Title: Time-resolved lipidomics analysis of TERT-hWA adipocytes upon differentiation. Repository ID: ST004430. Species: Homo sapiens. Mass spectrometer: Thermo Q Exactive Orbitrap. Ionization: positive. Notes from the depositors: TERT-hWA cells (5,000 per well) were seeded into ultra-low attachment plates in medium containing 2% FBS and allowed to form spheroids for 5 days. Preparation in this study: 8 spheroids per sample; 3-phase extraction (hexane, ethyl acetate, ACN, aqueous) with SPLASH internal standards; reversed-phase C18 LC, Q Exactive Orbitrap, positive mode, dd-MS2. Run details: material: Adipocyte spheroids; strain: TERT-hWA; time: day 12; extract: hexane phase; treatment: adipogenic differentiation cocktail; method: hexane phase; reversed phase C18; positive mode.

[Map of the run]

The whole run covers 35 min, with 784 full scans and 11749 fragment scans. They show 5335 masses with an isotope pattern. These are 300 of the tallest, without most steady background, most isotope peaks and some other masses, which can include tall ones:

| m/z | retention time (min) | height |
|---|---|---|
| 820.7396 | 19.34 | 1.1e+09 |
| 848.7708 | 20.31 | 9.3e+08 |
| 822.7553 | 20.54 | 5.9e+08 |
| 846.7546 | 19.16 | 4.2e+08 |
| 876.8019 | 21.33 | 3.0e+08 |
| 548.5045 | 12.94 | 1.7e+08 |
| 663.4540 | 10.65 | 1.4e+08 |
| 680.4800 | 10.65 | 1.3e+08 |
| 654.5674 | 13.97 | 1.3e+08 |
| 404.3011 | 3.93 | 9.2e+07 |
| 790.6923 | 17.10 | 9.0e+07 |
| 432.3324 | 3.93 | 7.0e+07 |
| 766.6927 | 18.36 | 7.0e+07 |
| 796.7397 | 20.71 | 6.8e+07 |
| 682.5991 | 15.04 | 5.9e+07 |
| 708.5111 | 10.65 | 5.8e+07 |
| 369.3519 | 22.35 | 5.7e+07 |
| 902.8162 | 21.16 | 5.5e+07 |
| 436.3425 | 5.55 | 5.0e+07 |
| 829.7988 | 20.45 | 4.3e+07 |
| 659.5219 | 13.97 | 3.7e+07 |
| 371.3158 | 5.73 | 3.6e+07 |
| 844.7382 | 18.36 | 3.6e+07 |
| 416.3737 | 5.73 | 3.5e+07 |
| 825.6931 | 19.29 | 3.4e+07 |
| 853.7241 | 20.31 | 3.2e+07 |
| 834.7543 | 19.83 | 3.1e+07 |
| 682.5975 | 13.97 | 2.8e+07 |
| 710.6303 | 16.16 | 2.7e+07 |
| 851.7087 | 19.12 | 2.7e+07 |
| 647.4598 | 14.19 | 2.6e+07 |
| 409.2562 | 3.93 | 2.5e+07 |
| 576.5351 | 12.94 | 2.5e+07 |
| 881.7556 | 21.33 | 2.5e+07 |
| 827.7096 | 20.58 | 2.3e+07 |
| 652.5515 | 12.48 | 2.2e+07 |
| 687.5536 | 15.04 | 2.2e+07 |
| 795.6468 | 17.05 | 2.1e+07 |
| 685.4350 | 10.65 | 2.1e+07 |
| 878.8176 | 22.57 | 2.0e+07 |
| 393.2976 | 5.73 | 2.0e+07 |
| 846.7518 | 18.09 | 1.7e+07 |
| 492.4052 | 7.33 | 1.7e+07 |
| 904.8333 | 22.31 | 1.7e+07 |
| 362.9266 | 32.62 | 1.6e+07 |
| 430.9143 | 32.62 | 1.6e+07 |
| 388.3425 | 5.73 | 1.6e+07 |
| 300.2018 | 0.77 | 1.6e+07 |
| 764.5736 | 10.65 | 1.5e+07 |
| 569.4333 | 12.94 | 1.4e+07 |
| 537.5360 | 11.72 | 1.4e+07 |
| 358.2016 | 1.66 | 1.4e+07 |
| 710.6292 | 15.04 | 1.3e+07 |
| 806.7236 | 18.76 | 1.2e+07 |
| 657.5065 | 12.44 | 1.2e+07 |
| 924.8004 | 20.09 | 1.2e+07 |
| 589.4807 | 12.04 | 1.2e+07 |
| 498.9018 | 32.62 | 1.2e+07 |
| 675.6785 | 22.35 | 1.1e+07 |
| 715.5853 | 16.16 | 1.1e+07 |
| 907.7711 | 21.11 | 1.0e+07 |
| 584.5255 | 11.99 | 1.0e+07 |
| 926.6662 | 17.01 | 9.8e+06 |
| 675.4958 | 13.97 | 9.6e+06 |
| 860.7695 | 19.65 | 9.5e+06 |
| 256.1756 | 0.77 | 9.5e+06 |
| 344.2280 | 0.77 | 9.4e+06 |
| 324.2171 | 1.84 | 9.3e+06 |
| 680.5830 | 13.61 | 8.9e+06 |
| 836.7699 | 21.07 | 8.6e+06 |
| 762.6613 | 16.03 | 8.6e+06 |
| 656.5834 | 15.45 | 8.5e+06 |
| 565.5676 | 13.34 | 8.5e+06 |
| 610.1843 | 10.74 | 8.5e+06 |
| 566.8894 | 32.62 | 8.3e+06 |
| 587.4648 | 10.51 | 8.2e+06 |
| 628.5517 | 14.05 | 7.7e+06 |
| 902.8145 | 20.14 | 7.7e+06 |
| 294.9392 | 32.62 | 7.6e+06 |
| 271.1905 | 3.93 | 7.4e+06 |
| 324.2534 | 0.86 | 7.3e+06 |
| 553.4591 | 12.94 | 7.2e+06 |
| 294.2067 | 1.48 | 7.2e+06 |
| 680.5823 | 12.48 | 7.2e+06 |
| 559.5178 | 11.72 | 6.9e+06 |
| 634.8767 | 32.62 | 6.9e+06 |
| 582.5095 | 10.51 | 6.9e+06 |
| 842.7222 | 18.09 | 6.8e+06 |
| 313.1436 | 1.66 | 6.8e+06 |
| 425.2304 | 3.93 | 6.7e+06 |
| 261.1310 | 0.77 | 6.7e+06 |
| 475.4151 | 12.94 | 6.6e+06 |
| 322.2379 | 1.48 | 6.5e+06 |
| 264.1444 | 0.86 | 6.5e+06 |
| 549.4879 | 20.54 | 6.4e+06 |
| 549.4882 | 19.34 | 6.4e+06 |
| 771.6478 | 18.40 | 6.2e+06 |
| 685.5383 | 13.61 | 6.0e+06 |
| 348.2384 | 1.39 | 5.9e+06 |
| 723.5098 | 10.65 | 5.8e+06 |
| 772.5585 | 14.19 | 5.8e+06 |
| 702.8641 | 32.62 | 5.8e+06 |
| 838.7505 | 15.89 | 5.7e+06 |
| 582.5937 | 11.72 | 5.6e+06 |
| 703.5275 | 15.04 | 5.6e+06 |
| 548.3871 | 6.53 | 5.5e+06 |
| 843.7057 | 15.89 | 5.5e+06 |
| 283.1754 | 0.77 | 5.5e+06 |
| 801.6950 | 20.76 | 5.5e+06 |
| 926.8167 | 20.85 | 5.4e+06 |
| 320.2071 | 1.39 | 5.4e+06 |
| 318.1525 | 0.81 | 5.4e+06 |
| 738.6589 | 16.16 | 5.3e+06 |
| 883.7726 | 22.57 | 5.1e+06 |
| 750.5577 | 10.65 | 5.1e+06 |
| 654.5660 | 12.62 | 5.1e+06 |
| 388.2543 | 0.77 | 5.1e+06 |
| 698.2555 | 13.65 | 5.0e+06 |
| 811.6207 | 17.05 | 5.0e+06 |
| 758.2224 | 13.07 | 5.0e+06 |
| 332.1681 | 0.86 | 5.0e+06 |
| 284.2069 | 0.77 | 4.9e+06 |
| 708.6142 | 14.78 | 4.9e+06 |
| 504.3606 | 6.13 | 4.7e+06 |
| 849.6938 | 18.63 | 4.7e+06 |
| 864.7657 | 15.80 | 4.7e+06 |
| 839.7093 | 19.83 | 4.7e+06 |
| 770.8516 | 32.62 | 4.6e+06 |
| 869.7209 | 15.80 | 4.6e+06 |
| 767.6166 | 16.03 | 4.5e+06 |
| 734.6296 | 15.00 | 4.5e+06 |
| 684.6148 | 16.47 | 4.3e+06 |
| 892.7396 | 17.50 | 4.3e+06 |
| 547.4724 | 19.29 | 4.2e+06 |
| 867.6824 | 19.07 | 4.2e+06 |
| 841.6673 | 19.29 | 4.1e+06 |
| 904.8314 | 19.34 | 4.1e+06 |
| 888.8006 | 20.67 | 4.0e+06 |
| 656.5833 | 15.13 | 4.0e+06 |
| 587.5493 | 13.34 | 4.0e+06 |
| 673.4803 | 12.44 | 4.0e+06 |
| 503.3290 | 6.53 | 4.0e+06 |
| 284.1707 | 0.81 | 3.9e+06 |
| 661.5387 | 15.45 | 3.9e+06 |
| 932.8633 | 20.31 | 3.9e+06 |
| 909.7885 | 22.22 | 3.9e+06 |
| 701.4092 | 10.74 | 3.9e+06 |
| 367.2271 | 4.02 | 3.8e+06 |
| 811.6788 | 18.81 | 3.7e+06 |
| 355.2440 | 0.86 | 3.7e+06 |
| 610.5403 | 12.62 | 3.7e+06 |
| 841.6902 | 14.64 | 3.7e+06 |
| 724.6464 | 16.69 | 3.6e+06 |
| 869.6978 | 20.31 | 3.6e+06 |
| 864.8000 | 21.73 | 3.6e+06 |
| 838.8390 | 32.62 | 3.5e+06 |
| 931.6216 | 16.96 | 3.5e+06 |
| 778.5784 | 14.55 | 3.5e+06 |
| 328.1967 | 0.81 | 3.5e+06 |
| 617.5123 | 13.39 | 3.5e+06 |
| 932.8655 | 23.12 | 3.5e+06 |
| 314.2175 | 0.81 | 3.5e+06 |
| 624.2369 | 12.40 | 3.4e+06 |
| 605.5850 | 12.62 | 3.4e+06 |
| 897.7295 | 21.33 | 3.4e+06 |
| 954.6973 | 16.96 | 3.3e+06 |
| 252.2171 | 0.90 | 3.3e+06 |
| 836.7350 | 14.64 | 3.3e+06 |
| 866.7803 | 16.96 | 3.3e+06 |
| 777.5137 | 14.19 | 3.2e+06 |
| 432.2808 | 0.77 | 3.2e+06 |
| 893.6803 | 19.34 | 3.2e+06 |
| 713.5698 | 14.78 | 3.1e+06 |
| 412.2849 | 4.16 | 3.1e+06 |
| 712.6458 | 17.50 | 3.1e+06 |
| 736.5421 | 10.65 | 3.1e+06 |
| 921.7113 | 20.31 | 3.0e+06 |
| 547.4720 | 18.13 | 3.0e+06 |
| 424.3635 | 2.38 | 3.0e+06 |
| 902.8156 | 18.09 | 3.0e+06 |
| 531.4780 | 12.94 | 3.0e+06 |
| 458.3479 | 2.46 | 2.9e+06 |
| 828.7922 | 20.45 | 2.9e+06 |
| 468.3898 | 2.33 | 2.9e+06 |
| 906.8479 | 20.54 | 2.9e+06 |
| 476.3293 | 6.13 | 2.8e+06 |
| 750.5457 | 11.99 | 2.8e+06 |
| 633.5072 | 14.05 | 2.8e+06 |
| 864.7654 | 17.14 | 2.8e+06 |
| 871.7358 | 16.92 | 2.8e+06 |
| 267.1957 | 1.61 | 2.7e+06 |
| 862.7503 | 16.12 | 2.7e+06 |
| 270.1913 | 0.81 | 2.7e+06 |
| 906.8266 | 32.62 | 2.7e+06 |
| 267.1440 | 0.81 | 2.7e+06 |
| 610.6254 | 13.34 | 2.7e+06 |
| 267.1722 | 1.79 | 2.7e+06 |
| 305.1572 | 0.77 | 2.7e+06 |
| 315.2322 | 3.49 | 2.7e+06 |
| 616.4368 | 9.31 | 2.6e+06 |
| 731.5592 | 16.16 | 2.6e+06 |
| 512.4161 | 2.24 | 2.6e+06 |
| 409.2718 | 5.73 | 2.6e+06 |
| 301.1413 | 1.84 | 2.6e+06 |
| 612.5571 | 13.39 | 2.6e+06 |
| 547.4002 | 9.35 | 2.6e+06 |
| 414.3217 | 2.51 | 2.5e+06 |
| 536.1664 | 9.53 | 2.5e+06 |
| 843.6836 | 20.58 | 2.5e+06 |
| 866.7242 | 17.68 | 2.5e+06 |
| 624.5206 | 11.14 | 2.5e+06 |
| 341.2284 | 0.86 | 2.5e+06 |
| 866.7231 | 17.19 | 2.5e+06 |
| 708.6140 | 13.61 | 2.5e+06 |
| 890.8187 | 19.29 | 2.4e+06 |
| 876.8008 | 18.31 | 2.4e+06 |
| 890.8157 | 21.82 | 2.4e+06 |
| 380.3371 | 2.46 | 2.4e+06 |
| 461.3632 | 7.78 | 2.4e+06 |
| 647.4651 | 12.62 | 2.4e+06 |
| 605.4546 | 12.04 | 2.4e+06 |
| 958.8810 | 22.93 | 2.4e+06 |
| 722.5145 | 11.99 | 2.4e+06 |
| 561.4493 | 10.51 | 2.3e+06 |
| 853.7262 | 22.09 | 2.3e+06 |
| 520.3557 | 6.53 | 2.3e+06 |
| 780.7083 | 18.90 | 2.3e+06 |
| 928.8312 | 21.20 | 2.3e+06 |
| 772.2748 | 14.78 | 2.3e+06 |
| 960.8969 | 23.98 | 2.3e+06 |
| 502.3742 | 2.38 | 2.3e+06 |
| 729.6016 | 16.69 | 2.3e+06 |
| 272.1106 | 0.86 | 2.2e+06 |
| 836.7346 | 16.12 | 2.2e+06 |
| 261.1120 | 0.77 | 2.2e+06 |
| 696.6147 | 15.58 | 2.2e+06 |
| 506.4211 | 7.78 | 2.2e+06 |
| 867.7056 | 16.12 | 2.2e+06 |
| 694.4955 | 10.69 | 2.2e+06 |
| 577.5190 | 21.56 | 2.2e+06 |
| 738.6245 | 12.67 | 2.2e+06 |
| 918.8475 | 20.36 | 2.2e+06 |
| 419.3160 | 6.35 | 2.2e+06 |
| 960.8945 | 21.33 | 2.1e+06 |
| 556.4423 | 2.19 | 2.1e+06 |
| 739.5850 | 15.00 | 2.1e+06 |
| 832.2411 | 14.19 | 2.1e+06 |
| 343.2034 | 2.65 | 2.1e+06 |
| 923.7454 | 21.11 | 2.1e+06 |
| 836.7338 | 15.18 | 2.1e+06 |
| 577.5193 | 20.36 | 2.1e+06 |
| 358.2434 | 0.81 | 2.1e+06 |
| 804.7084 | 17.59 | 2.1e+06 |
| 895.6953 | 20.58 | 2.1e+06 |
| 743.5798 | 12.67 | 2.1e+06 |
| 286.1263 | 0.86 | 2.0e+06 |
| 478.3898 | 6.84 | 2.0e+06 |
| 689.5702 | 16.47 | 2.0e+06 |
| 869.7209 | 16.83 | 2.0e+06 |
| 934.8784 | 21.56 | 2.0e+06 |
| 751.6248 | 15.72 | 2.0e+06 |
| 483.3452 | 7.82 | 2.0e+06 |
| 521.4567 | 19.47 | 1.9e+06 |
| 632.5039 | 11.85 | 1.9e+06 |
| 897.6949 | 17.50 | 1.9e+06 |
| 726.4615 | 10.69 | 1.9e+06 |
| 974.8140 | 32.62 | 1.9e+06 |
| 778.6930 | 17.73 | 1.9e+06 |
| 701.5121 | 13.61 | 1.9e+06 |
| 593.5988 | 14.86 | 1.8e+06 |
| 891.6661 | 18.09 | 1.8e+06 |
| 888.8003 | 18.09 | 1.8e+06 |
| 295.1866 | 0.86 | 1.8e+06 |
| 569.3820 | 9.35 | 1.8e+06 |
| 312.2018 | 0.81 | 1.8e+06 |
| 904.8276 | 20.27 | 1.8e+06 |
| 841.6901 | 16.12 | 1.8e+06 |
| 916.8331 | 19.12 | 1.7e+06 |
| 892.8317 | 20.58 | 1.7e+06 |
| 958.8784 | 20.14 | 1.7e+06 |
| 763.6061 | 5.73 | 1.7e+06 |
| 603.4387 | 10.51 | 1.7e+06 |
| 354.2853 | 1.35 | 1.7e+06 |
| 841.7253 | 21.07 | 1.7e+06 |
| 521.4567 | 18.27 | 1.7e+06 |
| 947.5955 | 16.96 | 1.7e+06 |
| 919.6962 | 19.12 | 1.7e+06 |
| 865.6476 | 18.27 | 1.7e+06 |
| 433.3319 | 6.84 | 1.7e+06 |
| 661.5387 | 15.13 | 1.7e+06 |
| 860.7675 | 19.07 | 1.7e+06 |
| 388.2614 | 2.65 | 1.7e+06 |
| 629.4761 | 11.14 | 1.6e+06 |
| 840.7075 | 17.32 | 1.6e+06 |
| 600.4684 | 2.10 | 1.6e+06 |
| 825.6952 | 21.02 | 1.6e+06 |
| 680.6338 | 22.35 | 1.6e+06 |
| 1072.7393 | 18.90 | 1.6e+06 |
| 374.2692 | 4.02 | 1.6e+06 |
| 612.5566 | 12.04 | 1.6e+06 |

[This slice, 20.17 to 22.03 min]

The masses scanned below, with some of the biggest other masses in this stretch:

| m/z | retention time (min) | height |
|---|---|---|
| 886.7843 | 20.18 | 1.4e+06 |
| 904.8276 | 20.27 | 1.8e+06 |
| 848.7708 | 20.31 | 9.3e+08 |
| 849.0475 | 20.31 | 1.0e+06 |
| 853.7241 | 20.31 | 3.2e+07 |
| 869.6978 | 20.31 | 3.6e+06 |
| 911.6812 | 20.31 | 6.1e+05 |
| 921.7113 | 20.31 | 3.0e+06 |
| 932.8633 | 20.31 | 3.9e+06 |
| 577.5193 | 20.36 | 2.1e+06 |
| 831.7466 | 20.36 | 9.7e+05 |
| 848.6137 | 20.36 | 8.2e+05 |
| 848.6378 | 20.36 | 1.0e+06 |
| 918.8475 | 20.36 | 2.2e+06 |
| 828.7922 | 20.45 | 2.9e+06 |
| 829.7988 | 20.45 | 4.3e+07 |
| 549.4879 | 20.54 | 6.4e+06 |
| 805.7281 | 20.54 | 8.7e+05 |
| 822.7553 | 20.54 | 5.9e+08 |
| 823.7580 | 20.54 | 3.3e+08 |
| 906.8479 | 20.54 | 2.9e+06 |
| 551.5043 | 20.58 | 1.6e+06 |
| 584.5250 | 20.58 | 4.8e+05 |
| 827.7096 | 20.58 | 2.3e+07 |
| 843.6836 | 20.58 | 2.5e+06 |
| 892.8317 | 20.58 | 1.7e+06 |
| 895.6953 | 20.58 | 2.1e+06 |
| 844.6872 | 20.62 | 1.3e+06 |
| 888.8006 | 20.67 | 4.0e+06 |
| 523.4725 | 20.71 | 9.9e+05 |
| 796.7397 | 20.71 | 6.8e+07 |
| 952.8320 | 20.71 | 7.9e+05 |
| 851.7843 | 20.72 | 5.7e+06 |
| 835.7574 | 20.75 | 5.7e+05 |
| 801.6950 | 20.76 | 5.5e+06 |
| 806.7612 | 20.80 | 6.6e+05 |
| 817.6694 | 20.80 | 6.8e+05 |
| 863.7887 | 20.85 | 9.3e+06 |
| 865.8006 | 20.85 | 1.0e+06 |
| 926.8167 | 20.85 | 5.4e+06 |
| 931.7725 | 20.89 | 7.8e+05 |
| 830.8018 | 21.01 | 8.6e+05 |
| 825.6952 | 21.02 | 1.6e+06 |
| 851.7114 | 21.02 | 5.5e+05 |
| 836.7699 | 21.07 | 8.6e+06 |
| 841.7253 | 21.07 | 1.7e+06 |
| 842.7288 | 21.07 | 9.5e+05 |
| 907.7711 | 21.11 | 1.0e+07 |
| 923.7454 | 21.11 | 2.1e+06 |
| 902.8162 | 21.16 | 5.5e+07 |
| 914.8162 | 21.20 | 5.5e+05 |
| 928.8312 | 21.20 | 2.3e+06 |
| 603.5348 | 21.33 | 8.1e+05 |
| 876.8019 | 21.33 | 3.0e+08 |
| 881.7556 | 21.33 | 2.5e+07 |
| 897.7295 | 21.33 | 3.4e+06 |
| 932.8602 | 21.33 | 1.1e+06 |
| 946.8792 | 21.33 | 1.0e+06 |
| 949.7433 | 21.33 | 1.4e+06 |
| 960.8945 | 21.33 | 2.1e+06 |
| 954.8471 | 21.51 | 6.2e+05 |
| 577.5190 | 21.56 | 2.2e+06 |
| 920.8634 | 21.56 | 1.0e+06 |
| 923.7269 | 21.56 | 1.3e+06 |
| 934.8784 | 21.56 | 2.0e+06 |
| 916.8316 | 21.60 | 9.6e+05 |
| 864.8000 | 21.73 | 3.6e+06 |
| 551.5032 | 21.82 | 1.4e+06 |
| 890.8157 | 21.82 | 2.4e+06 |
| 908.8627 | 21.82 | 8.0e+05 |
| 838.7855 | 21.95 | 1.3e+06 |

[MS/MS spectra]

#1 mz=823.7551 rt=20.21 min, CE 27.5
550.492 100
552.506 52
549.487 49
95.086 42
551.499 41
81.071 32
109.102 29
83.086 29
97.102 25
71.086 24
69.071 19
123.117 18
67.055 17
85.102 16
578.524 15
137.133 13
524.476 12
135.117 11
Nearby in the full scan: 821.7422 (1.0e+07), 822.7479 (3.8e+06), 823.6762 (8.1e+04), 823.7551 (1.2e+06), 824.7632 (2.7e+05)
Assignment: Best ion formula, uncertain: C51H100NO6+. The selected precursor is its M+1 isotope peak. Estimated probability 0.74.

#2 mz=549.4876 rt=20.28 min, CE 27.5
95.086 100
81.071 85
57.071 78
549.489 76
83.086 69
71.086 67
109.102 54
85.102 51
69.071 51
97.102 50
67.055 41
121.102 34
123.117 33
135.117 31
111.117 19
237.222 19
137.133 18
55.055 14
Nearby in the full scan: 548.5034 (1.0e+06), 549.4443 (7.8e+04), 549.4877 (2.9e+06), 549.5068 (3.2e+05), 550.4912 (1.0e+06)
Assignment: Ion formula C35H65O4+; adduct and structure open. Estimated probability 1.00. Class: Glycerolipids.
Fragment ions:
- 55.055: C4H7+
- 57.071: C4H9+
- 67.055: C5H7+
- 69.071: C5H9+
- 71.086: C5H11+
- 81.071: C6H9+
- 83.086: C6H11+
- 85.102: C6H13+
- 95.086: C7H11+
- 97.102: C7H13+
- 109.102: C8H13+
- 111.117: C8H15+
- 121.102: C9H13+
- 123.117: C9H15+
- 135.117: C10H15+
- 137.133: C10H17+
- 237.222: C16H29O+
- 549.489: C35H65O4+ precursor

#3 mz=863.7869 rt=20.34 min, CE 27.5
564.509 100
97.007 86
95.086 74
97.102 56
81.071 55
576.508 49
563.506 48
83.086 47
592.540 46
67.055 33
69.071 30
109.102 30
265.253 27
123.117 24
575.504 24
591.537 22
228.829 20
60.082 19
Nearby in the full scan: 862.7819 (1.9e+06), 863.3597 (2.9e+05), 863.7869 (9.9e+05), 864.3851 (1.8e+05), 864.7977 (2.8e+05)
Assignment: Best ion formula, uncertain: C54H104NO6+. Estimated probability 0.87. Class: Glycerolipids. The selected precursor is its M+1 isotope peak.

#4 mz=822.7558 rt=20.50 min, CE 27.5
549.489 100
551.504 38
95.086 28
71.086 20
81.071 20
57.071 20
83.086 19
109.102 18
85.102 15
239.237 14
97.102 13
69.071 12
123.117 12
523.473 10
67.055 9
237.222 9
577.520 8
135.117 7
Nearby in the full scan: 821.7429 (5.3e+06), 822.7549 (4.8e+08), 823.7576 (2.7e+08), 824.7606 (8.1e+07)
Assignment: triacylglycerol; TG 48:1; C51H96O6; [M+NH4]+.
Fragment ions:
- 57.071: C4H9+
- 67.055: C5H7+
- 69.071: C5H9+
- 71.086: C5H11+
- 81.071: C6H9+
- 83.086: C6H11+
- 85.102: C6H13+
- 95.086: C7H11+
- 97.102: C7H13+
- 109.102: C8H13+
- 123.117: C9H15+
- 135.117: C10H15+
- 237.222: C16H29O+
- 239.237: C16H31O+
- 523.473: C33H63O4+
- 549.489: C35H65O4+
- 551.504: C35H67O4+
- 577.520: C37H69O4+

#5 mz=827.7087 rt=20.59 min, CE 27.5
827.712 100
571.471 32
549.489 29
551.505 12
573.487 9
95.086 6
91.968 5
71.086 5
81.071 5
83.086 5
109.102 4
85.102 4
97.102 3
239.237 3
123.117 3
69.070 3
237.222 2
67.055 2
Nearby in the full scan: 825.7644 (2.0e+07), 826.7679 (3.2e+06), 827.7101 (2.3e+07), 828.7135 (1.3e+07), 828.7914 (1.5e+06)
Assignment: Comes out with scan 4, and the two masses fit one molecule, C51H96O6, as [M+NH4]+ there and [M+Na]+ here. So this ion is probably C51H96NaO6+.
Fragment ions:
- 67.055: C5H7+
- 69.070: C5H9+
- 71.086: C5H11+
- 81.071: C6H9+
- 83.086: C6H11+
- 85.102: C6H13+
- 95.086: C7H11+
- 97.102: C7H13+
- 109.102: C8H13+
- 123.117: C9H15+
- 237.222: C16H29O+
- 239.237: C16H31O+
- 571.471: C35H64NaO4+
- 573.487: C35H66NaO4+
- 827.712: C51H96NaO6+ precursor

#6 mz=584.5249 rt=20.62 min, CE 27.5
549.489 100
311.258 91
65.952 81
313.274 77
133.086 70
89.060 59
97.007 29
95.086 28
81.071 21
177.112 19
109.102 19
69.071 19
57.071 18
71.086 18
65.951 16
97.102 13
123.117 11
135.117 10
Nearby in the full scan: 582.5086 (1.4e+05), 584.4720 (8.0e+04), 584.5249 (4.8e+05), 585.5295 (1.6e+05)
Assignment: Level 3: DG 16:0_16:1 | C35H66O5 | [M+NH4]+.
Fragment ions:
- 57.071: C4H9+
- 69.071: C5H9+
- 71.086: C5H11+
- 81.071: C6H9+
- 95.086: C7H11+
- 97.102: C7H13+
- 109.102: C8H13+
- 123.117: C9H15+
- 135.117: C10H15+
- 311.258: C19H35O3+
- 313.274: C19H37O3+
- 549.489: C35H65O4+ (loss of H2O + NH3)

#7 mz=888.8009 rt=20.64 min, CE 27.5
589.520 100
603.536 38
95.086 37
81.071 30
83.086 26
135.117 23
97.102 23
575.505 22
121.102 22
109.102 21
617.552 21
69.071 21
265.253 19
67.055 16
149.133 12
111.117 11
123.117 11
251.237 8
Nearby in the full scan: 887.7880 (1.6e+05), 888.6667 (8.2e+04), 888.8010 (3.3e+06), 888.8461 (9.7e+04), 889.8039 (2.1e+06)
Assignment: Lipid: TG 53:3 (C56H102O6, [M+NH4]+). Sum composition; the individual chains are not resolved.
Fragment ions:
- 67.055: C5H7+
- 69.071: C5H9+
- 81.071: C6H9+
- 83.086: C6H11+
- 95.086: C7H11+
- 97.102: C7H13+
- 109.102: C8H13+
- 111.117: C8H15+
- 121.102: C9H13+
- 123.117: C9H15+
- 135.117: C10H15+
- 149.133: C11H17+
- 251.237: C17H31O+
- 265.253: C18H33O+
- 575.505: C37H67O4+
- 589.520: C38H69O4+
- 603.536: C39H71O4+
- 617.552: C40H73O4+

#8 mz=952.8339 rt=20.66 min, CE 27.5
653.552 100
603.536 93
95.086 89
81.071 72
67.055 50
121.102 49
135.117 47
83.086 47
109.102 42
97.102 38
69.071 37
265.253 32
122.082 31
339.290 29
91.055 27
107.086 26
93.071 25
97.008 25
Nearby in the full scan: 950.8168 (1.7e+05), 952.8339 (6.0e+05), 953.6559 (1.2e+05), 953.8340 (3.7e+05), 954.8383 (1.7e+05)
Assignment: Ion formula C61H110NO6+; adduct and structure open. Estimated probability 1.00. Class: Glycerolipids.
Fragment ions:
- 67.055: C5H7+
- 69.071: C5H9+
- 81.071: C6H9+
- 83.086: C6H11+
- 91.055: C7H7+
- 93.071: C7H9+
- 95.086: C7H11+
- 97.102: C7H13+
- 107.086: C8H11+
- 109.102: C8H13+
- 121.102: C9H13+
- 135.117: C10H15+
- 265.253: C18H33O+
- 339.290: C21H39O3+
- 603.536: C39H71O4+
- 653.552: C43H73O4+

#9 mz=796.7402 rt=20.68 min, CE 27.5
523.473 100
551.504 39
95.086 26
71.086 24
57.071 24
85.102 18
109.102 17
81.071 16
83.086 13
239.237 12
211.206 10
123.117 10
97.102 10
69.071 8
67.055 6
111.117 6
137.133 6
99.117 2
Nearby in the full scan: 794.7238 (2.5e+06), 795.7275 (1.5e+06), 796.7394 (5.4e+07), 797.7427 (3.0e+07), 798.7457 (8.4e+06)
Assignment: triacylglycerol; TG 46:0; C49H94O6; [M+NH4]+.
Fragment ions:
- 57.071: C4H9+
- 67.055: C5H7+
- 69.071: C5H9+
- 71.086: C5H11+
- 81.071: C6H9+
- 83.086: C6H11+
- 85.102: C6H13+
- 95.086: C7H11+
- 97.102: C7H13+
- 109.102: C8H13+
- 111.117: C8H15+
- 123.117: C9H15+
- 137.133: C10H17+
- 211.206: C14H27O+
- 239.237: C16H31O+
- 523.473: C33H63O4+
- 551.504: C35H67O4+

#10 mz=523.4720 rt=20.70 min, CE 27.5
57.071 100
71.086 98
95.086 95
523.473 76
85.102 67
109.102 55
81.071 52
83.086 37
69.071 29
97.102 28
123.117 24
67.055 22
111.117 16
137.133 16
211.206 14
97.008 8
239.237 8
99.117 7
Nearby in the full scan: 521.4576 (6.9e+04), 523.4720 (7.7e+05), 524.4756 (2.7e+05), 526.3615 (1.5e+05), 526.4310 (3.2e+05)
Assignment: Comes out with scan 9, which has this ion among its fragments, so it may be a piece broken off in the ion source. From this scan alone: Ion formula C33H63O4+; adduct and structure open. Estimated probability 1.00. Class: Glycerolipids.
Fragment ions:
- 57.071: C4H9+
- 67.055: C5H7+
- 69.071: C5H9+
- 71.086: C5H11+
- 81.071: C6H9+
- 83.086: C6H11+
- 85.102: C6H13+
- 95.086: C7H11+
- 97.102: C7H13+
- 99.117: C7H15+
- 109.102: C8H13+
- 111.117: C8H15+
- 123.117: C9H15+
- 137.133: C10H17+
- 211.206: C14H27O+
- 239.237: C16H31O+
- 523.473: C33H63O4+ precursor

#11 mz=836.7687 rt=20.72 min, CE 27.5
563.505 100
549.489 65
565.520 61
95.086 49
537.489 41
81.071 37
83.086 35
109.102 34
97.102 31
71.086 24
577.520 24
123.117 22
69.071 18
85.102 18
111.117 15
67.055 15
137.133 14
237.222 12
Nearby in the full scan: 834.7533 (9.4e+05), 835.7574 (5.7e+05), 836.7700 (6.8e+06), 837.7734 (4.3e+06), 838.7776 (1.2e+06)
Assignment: Level 3: TG 49:1 | C52H98O6 | [M+NH4]+.
Fragment ions:
- 67.055: C5H7+
- 69.071: C5H9+
- 71.086: C5H11+
- 81.071: C6H9+
- 83.086: C6H11+
- 85.102: C6H13+
- 95.086: C7H11+
- 97.102: C7H13+
- 109.102: C8H13+
- 111.117: C8H15+
- 123.117: C9H15+
- 137.133: C10H17+
- 237.222: C16H29O+
- 537.489: C34H65O4+
- 549.489: C35H65O4+
- 563.505: C36H67O4+
- 565.520: C36H69O4+
- 577.520: C37H69O4+

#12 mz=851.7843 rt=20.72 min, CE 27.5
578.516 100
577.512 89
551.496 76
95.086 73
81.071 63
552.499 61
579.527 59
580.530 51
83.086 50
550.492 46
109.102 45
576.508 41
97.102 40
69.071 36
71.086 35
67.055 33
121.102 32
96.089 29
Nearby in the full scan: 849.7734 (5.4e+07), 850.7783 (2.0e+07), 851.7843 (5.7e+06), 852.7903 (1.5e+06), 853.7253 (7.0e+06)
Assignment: Ion formula C52H103N2O6+; adduct and structure open. This ion alone may not settle the call. Estimated probability 0.92.
Fragment ions:
- 67.055: C5H7+
- 69.071: C5H9+
- 71.086: C5H11+
- 81.071: C6H9+
- 83.086: C6H11+
- 95.086: C7H11+
- 97.102: C7H13+
- 109.102: C8H13+
- 121.102: C9H13+
- 552.499: C34H66NO4+
- 578.516: C36H68NO4+

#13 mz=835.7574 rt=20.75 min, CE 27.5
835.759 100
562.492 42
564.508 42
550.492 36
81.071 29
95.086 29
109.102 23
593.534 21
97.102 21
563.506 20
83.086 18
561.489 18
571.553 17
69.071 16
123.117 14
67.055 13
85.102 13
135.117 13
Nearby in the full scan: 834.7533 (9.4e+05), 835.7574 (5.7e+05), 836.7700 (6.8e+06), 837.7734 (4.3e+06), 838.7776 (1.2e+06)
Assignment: Ion formula C52H100NO6+; adduct and structure open. Estimated probability 0.91. Class: Glycerolipids. The selected precursor is its M+1 isotope peak.

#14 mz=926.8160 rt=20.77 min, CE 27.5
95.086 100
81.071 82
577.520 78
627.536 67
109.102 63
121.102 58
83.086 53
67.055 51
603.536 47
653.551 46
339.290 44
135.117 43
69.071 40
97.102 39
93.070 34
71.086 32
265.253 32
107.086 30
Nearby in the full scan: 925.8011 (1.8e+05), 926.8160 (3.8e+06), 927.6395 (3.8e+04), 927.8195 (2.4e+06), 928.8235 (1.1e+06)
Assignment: Level 3: TG 56:5 | C59H104O6 | [M+NH4]+. Sum composition; the individual chains are not resolved.
Fragment ions:
- 67.055: C5H7+
- 69.071: C5H9+
- 71.086: C5H11+
- 81.071: C6H9+
- 83.086: C6H11+
- 93.070: C7H9+
- 95.086: C7H11+
- 97.102: C7H13+
- 107.086: C8H11+
- 109.102: C8H13+
- 121.102: C9H13+
- 135.117: C10H15+
- 265.253: C18H33O+
- 339.290: C21H39O3+
- 577.520: C37H69O4+
- 603.536: C39H71O4+
- 627.536: C41H71O4+
- 653.551: C43H73O4+

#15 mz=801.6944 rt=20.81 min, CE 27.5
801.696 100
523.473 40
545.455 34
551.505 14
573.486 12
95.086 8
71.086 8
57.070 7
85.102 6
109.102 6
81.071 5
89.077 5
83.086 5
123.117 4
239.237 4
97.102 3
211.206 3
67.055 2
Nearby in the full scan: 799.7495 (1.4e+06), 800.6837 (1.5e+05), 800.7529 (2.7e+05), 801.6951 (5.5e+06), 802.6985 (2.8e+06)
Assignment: Comes out with scan 9, and together they fit one molecule, C49H94O6, as [M+NH4]+ there and [M+Na]+ here. The ion is then C49H94NaO6+.
Fragment ions:
- 57.070: C4H9+
- 67.055: C5H7+
- 71.086: C5H11+
- 81.071: C6H9+
- 83.086: C6H11+
- 85.102: C6H13+
- 95.086: C7H11+
- 97.102: C7H13+
- 109.102: C8H13+
- 123.117: C9H15+
- 211.206: C14H27O+
- 239.237: C16H31O+
- 545.455: C33H62NaO4+
- 573.486: C35H66NaO4+
- 801.696: C49H94NaO6+ precursor

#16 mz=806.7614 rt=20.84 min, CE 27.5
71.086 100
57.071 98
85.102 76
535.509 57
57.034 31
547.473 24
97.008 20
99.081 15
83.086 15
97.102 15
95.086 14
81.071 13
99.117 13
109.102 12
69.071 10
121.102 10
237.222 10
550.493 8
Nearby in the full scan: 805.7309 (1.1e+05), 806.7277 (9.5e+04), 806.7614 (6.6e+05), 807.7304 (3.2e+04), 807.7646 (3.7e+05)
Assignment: C51H100NO5+; most likely C51H96O5 as [M+NH4]+. No structure assigned. Estimated probability 0.91. Class: Glycerolipids.
Fragment ions:
- 57.034: C3H5O+
- 57.071: C4H9+
- 69.071: C5H9+
- 71.086: C5H11+
- 81.071: C6H9+
- 83.086: C6H11+
- 85.102: C6H13+
- 95.086: C7H11+
- 97.102: C7H13+
- 99.081: C6H11O+
- 99.117: C7H15+
- 109.102: C8H13+
- 121.102: C9H13+
- 237.222: C16H29O+
- 535.509: C35H67O3+

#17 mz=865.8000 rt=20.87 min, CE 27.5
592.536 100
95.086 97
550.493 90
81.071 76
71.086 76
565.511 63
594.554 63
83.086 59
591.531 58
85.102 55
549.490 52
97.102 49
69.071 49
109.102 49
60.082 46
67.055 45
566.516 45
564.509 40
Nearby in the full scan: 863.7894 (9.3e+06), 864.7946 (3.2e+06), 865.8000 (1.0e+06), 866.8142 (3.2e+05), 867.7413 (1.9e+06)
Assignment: Ion formula C53H105N2O6+; adduct and structure open. This ion alone may not settle the call. Estimated probability 0.95.
Fragment ions:
- 60.082: C3H10N+
- 67.055: C5H7+
- 69.071: C5H9+
- 71.086: C5H11+
- 81.071: C6H9+
- 83.086: C6H11+
- 85.102: C6H13+
- 95.086: C7H11+
- 97.102: C7H13+
- 109.102: C8H13+
- 549.490: C35H65O4+
- 566.516: C35H68NO4+
- 591.531: C33H71N2O6+

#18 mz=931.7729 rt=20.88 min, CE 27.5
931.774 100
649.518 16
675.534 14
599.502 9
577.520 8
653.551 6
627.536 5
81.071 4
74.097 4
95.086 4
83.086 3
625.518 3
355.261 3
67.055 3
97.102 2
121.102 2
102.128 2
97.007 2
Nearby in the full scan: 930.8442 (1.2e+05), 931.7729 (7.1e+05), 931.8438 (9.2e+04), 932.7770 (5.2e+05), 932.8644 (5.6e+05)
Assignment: Elutes with scan 14, and together they fit one molecule, C59H104O6, as [M+NH4]+ there and [M+Na]+ here. The ion is then C59H104NaO6+.
Fragment ions:
- 67.055: C5H7+
- 81.071: C6H9+
- 83.086: C6H11+
- 95.086: C7H11+
- 97.102: C7H13+
- 121.102: C9H13+
- 355.261: C22H36NaO2+
- 599.502: C37H68NaO4+
- 625.518: C39H70NaO4+
- 649.518: C41H70NaO4+
- 675.534: C43H72NaO4+
- 931.774: C59H104NaO6+ precursor

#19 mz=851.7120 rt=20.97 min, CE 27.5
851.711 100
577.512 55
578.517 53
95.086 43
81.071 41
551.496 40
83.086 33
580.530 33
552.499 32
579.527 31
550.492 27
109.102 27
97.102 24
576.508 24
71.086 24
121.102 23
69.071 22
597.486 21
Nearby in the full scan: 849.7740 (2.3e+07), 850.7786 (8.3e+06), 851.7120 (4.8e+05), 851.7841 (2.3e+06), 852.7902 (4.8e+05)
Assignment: Best ion formula, uncertain: C53H96NaO6+. Estimated probability 0.87. Class: Glycerolipids. The spectrum may be mixed.
Fragment ions:
- 69.071: C5H9+
- 71.086: C5H11+
- 81.071: C6H9+
- 83.086: C6H11+
- 95.086: C7H11+
- 97.102: C7H13+
- 109.102: C8H13+
- 121.102: C9H13+
- 597.486: C37H66NaO4+
- 851.711: C53H96NaO6+ precursor

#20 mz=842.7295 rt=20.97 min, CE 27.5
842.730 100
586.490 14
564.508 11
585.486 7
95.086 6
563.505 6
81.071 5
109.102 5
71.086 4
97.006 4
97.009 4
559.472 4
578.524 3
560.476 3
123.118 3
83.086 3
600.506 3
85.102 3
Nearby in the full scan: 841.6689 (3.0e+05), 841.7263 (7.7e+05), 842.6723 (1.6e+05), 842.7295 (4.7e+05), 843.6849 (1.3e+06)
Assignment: Ion formula C52H98NaO6+; adduct and structure open. Estimated probability 0.90. Class: Glycerolipids. The selected precursor is its M+1 isotope peak.

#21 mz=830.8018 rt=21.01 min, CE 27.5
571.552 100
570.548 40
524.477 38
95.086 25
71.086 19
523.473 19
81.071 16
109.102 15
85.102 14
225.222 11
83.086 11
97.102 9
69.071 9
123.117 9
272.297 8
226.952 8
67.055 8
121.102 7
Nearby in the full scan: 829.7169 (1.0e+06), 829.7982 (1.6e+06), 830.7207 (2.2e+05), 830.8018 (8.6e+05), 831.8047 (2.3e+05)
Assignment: By mass alone: 123.117 C9H15+, 121.102 C9H13+, 109.102 C8H13+, 97.102 C7H13+, 95.086 C7H11+, 85.102 C6H13+, 83.086 C6H11+, 81.071 C6H9+, 71.086 C5H11+, 69.071 C5H9+, 67.055 C5H7+.

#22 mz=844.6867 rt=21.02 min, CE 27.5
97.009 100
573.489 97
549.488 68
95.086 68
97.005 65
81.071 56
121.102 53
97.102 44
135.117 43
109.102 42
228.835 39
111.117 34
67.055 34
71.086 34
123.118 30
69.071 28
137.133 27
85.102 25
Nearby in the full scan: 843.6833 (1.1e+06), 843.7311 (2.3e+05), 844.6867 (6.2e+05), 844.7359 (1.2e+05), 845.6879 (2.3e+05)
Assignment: By mass alone: 137.133 C10H17+, 135.117 C10H15+, 123.118 C9H15+, 121.102 C9H13+, 111.117 C8H15+, 109.102 C8H13+, 97.102 C7H13+, 95.086 C7H11+, 85.102 C6H13+, 81.071 C6H9+, 71.086 C5H11+, 69.071 C5H9+, 67.055 C5H7+.

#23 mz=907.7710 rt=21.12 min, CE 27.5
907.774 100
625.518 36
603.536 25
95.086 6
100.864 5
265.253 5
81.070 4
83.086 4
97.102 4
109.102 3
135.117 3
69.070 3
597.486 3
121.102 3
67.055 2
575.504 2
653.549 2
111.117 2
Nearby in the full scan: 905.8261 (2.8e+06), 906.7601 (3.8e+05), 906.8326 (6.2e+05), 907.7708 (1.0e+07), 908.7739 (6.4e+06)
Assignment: Tentative: TG 54:3 (C57H104O6, [M+Na]+). (triacylglycerol).
Fragment ions:
- 69.070: C5H9+
- 81.070: C6H9+
- 83.086: C6H11+
- 95.086: C7H11+
- 97.102: C7H13+
- 109.102: C8H13+
- 111.117: C8H15+
- 121.102: C9H13+
- 135.117: C10H15+
- 265.253: C18H33O+
- 625.518: C39H70NaO4+
- 907.774: C57H104NaO6+ precursor

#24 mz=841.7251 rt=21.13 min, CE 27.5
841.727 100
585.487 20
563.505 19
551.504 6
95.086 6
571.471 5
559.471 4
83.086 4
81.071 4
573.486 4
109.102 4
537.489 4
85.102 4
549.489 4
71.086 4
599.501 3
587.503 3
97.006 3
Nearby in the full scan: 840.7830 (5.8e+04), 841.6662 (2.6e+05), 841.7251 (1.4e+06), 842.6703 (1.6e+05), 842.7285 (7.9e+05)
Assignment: This mass peaks at the same time as that of scan 11, and the two masses fit one molecule, C52H98O6, as [M+NH4]+ there and [M+Na]+ here. So this ion is probably C52H98NaO6+.
Fragment ions:
- 71.086: C5H11+
- 81.071: C6H9+
- 83.086: C6H11+
- 85.102: C6H13+
- 95.086: C7H11+
- 109.102: C8H13+
- 559.471: C34H64NaO4+
- 571.471: C35H64NaO4+
- 573.486: C35H66NaO4+
- 585.487: C36H66NaO4+
- 587.503: C36H68NaO4+
- 841.727: C52H98NaO6+ precursor

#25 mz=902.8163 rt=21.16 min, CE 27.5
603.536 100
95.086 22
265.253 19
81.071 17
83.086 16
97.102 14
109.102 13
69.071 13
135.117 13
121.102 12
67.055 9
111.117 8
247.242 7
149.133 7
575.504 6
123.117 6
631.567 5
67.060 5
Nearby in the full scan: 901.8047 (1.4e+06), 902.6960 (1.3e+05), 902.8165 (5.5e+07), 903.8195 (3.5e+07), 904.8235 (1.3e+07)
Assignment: Appears at about the same time as scan 23, and the two masses fit one molecule, C57H104O6, as [M+Na]+ there and [M+NH4]+ here. triacylglycerol; TG 54:3; C57H104O6; [M+NH4]+. Only the total of carbons and double bonds is known.
Fragment ions:
- 67.055: C5H7+
- 69.071: C5H9+
- 81.071: C6H9+
- 83.086: C6H11+
- 95.086: C7H11+
- 97.102: C7H13+
- 109.102: C8H13+
- 111.117: C8H15+
- 121.102: C9H13+
- 123.117: C9H15+
- 135.117: C10H15+
- 149.133: C11H17+
- 247.242: C18H31+
- 265.253: C18H33O+
- 575.504: C37H67O4+
- 603.536: C39H71O4+
- 631.567: C41H75O4+

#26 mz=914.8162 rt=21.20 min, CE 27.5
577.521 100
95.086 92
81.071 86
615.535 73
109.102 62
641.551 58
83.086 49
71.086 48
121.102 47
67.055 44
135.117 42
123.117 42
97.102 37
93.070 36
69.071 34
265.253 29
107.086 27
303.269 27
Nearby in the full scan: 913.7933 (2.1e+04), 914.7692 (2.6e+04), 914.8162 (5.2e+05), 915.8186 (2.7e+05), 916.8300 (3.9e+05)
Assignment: triacylglycerol; TG 55:4; C58H104O6; [M+NH4]+. Sum composition; the individual chains are not resolved.
Fragment ions:
- 67.055: C5H7+
- 69.071: C5H9+
- 71.086: C5H11+
- 81.071: C6H9+
- 83.086: C6H11+
- 93.070: C7H9+
- 95.086: C7H11+
- 97.102: C7H13+
- 107.086: C8H11+
- 109.102: C8H13+
- 121.102: C9H13+
- 123.117: C9H15+
- 135.117: C10H15+
- 265.253: C18H33O+
- 303.269: C21H35O+
- 577.521: C37H69O4+
- 615.535: C40H71O4+
- 641.551: C42H73O4+

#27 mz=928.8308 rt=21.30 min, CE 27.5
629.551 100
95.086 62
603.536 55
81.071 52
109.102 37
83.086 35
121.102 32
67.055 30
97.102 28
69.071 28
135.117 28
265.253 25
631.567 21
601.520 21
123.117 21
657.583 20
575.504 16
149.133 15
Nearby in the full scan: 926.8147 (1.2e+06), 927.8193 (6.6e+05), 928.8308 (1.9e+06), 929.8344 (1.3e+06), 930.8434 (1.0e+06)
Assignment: Lipid: TG 56:4 (C59H106O6, [M+NH4]+). Sum composition; the individual chains are not resolved.
Fragment ions:
- 67.055: C5H7+
- 69.071: C5H9+
- 81.071: C6H9+
- 83.086: C6H11+
- 95.086: C7H11+
- 97.102: C7H13+
- 109.102: C8H13+
- 121.102: C9H13+
- 123.117: C9H15+
- 135.117: C10H15+
- 149.133: C11H17+
- 265.253: C18H33O+
- 575.504: C37H67O4+
- 601.520: C39H69O4+
- 603.536: C39H71O4+
- 629.551: C41H73O4+
- 631.567: C41H75O4+
- 657.583: C43H77O4+

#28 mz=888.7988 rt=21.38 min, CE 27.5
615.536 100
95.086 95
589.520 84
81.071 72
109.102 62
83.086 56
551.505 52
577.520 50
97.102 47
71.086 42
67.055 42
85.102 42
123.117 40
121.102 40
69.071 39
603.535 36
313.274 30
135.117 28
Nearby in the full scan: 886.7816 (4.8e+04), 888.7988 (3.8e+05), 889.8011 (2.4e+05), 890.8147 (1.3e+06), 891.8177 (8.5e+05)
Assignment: [M+NH4]+ of TG 53:3, C56H102O6 (rule-based lipid annotation).
Fragment ions:
- 67.055: C5H7+
- 69.071: C5H9+
- 71.086: C5H11+
- 81.071: C6H9+
- 83.086: C6H11+
- 85.102: C6H13+
- 95.086: C7H11+
- 97.102: C7H13+
- 109.102: C8H13+
- 121.102: C9H13+
- 123.117: C9H15+
- 135.117: C10H15+
- 313.274: C19H37O3+
- 551.505: C35H67O4+
- 577.520: C37H69O4+
- 589.520: C38H69O4+
- 615.536: C40H71O4+

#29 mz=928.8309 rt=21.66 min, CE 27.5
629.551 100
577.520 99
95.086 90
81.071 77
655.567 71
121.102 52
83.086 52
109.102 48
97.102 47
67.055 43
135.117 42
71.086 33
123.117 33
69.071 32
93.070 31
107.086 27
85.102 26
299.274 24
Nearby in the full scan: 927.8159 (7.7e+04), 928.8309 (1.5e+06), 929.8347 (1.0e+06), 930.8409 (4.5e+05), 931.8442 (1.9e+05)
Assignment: Level 3: TG 56:4 | C59H106O6 | [M+NH4]+.
Fragment ions:
- 67.055: C5H7+
- 69.071: C5H9+
- 71.086: C5H11+
- 81.071: C6H9+
- 83.086: C6H11+
- 85.102: C6H13+
- 93.070: C7H9+
- 95.086: C7H11+
- 97.102: C7H13+
- 107.086: C8H11+
- 109.102: C8H13+
- 121.102: C9H13+
- 123.117: C9H15+
- 135.117: C10H15+
- 299.274: C22H35+
- 577.520: C37H69O4+
- 629.551: C41H73O4+
- 655.567: C43H75O4+

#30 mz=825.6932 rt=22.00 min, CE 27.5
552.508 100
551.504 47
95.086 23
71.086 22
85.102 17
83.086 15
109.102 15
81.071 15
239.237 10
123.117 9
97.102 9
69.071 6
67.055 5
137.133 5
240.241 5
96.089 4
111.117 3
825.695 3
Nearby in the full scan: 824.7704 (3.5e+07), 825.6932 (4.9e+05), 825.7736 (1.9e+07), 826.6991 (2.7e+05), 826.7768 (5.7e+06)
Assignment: Ion formula C51H94NaO6+; adduct and structure open. Estimated probability 0.93. Class: Glycerolipids. This ion alone may not settle the call. The spectrum may be mixed.
Fragment ions:
- 67.055: C5H7+
- 69.071: C5H9+
- 71.086: C5H11+
- 81.071: C6H9+
- 83.086: C6H11+
- 85.102: C6H13+
- 95.086: C7H11+
- 97.102: C7H13+
- 109.102: C8H13+
- 123.117: C9H15+
- 137.133: C10H17+
- 239.237: C16H31O+
- 825.695: C51H94NaO6+ precursor

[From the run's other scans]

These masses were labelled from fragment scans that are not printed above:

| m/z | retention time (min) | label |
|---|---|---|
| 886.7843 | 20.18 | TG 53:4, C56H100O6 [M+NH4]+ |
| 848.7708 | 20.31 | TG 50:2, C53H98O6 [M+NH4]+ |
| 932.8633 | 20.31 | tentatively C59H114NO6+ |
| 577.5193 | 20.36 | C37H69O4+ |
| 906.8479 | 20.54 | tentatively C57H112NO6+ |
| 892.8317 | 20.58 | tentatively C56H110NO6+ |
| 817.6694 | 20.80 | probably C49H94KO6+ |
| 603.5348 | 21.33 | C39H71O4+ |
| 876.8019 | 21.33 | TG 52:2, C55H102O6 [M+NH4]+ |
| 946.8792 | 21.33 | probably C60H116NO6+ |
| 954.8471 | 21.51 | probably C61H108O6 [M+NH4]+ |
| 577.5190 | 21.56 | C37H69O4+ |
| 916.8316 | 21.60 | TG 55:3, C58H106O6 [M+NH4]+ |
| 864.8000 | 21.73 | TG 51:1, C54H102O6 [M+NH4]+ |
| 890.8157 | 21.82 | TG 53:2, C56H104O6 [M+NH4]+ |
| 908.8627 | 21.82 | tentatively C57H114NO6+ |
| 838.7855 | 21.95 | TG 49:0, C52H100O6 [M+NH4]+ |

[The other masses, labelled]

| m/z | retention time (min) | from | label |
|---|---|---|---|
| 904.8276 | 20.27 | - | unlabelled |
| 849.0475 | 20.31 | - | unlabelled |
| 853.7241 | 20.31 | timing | probably [M+Na]+ of the molecule that gives 848.7708 (TG 50:2) |
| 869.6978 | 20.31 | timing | probably [M+K]+ of the molecule that gives 848.7708 (TG 50:2) |
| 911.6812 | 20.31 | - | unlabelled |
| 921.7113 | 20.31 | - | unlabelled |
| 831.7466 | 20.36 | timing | probably [M+H]+ of the molecule that gives 848.7708 (TG 50:2) |
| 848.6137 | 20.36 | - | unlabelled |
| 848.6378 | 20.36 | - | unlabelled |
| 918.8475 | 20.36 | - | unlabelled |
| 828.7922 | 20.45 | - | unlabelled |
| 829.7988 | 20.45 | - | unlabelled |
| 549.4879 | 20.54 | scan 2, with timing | C35H65O4+, probably an in-source fragment of the molecule that gives 822.7553 (TG 48:1) |
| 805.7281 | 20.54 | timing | probably [M+H]+ of the molecule that gives 822.7553 (TG 48:1) |
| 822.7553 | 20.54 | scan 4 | TG 48:1, C51H96O6 [M+NH4]+ |
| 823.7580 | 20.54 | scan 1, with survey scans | probably an isotope peak of 822.7553 |
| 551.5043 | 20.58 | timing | probably an in-source fragment of the molecule that gives 822.7553 (TG 48:1) |
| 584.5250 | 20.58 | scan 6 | DG 16:0_16:1, C35H66O5 [M+NH4]+ |
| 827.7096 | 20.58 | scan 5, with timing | probably [M+Na]+ of the molecule that gives 822.7553 (TG 48:1) |
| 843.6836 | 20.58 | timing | probably [M+K]+ of the molecule that gives 822.7553 (TG 48:1) |
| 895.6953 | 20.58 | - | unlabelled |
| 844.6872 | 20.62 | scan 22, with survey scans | probably an isotope peak of 843.6836 |
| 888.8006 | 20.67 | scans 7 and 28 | TG 53:3, C56H102O6 [M+NH4]+ |
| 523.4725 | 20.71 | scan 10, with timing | C33H63O4+, probably an in-source fragment of the molecule that gives 796.7397 (TG 46:0) |
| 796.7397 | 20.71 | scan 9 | TG 46:0, C49H94O6 [M+NH4]+ |
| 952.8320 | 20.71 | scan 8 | C61H110NO6+ |
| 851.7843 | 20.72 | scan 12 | probably C52H103N2O6+ |
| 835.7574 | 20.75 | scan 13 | perhaps an isotope peak of C52H100NO6+ |
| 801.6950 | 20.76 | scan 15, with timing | probably [M+Na]+ of the molecule that gives 796.7397 (TG 46:0) |
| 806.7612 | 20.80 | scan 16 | probably C51H96O5 [M+NH4]+ |
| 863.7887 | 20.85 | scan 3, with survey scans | probably an isotope peak of 862.7854 |
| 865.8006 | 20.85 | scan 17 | probably C53H105N2O6+ |
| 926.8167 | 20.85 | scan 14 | TG 56:5, C59H104O6 [M+NH4]+ |
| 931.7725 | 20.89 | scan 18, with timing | probably [M+Na]+ of the molecule that gives 926.8167 (TG 56:5) |
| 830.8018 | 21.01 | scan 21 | unlabelled |
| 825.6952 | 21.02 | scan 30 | probably C51H94NaO6+ (the spectrum may be mixed) |
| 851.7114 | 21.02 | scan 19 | tentatively C53H96NaO6+ (the spectrum may be mixed) |
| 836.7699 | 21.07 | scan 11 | TG 49:1, C52H98O6 [M+NH4]+ |
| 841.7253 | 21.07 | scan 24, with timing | probably [M+Na]+ of the molecule that gives 836.7699 (TG 49:1) |
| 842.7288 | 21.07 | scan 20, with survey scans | probably an isotope peak of 841.7253 |
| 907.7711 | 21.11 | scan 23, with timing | probably [M+Na]+ of the molecule that gives 902.8162 (TG 54:3) |
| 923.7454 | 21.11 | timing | probably [M+K]+ of the molecule that gives 902.8162 (TG 54:3) |
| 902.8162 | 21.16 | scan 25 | TG 54:3, C57H104O6 [M+NH4]+ |
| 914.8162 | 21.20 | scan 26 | TG 55:4, C58H104O6 [M+NH4]+ |
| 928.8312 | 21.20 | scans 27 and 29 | TG 56:4, C59H106O6 [M+NH4]+ |
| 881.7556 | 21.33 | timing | probably [M+Na]+ of the molecule that gives 876.8019 (TG 52:2) |
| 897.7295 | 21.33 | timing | probably [M+K]+ of the molecule that gives 876.8019 (TG 52:2) |
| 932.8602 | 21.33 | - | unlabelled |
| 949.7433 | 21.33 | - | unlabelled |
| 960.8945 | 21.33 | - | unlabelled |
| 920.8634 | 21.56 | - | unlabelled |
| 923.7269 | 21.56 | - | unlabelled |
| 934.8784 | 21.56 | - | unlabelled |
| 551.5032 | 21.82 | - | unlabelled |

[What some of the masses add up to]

- At 20.31 min, 4 masses probably come from one molecule, TG 50:2 (C53H98O6): 848.7708 [M+NH4]+, 831.7466 [M+H]+, 853.7241 [M+Na]+ and 869.6978 [M+K]+.
- At 20.54 min, 6 masses probably come from one molecule, TG 48:1 (C51H96O6): 822.7553 [M+NH4]+, 805.7281 [M+H]+, 827.7096 [M+Na]+, 843.6836 [M+K]+, 549.4879 fragment and 551.5043 fragment.
- At 20.71 min, 3 masses probably come from one molecule, TG 46:0 (C49H94O6): 796.7397 [M+NH4]+, 801.6950 [M+Na]+ and 523.4725 fragment.
- At 20.85 min, 2 masses probably come from one molecule, TG 56:5 (C59H104O6): 926.8167 [M+NH4]+ and 931.7725 [M+Na]+.
- At 21.07 min, 2 masses probably come from one molecule, TG 49:1 (C52H98O6): 836.7699 [M+NH4]+ and 841.7253 [M+Na]+.
- At 21.16 min, 3 masses probably come from one molecule, TG 54:3 (C57H104O6): 902.8162 [M+NH4]+, 907.7711 [M+Na]+ and 923.7454 [M+K]+.
- At 21.33 min, 3 masses probably come from one molecule, TG 52:2 (C55H102O6): 876.8019 [M+NH4]+, 881.7556 [M+Na]+ and 897.7295 [M+K]+.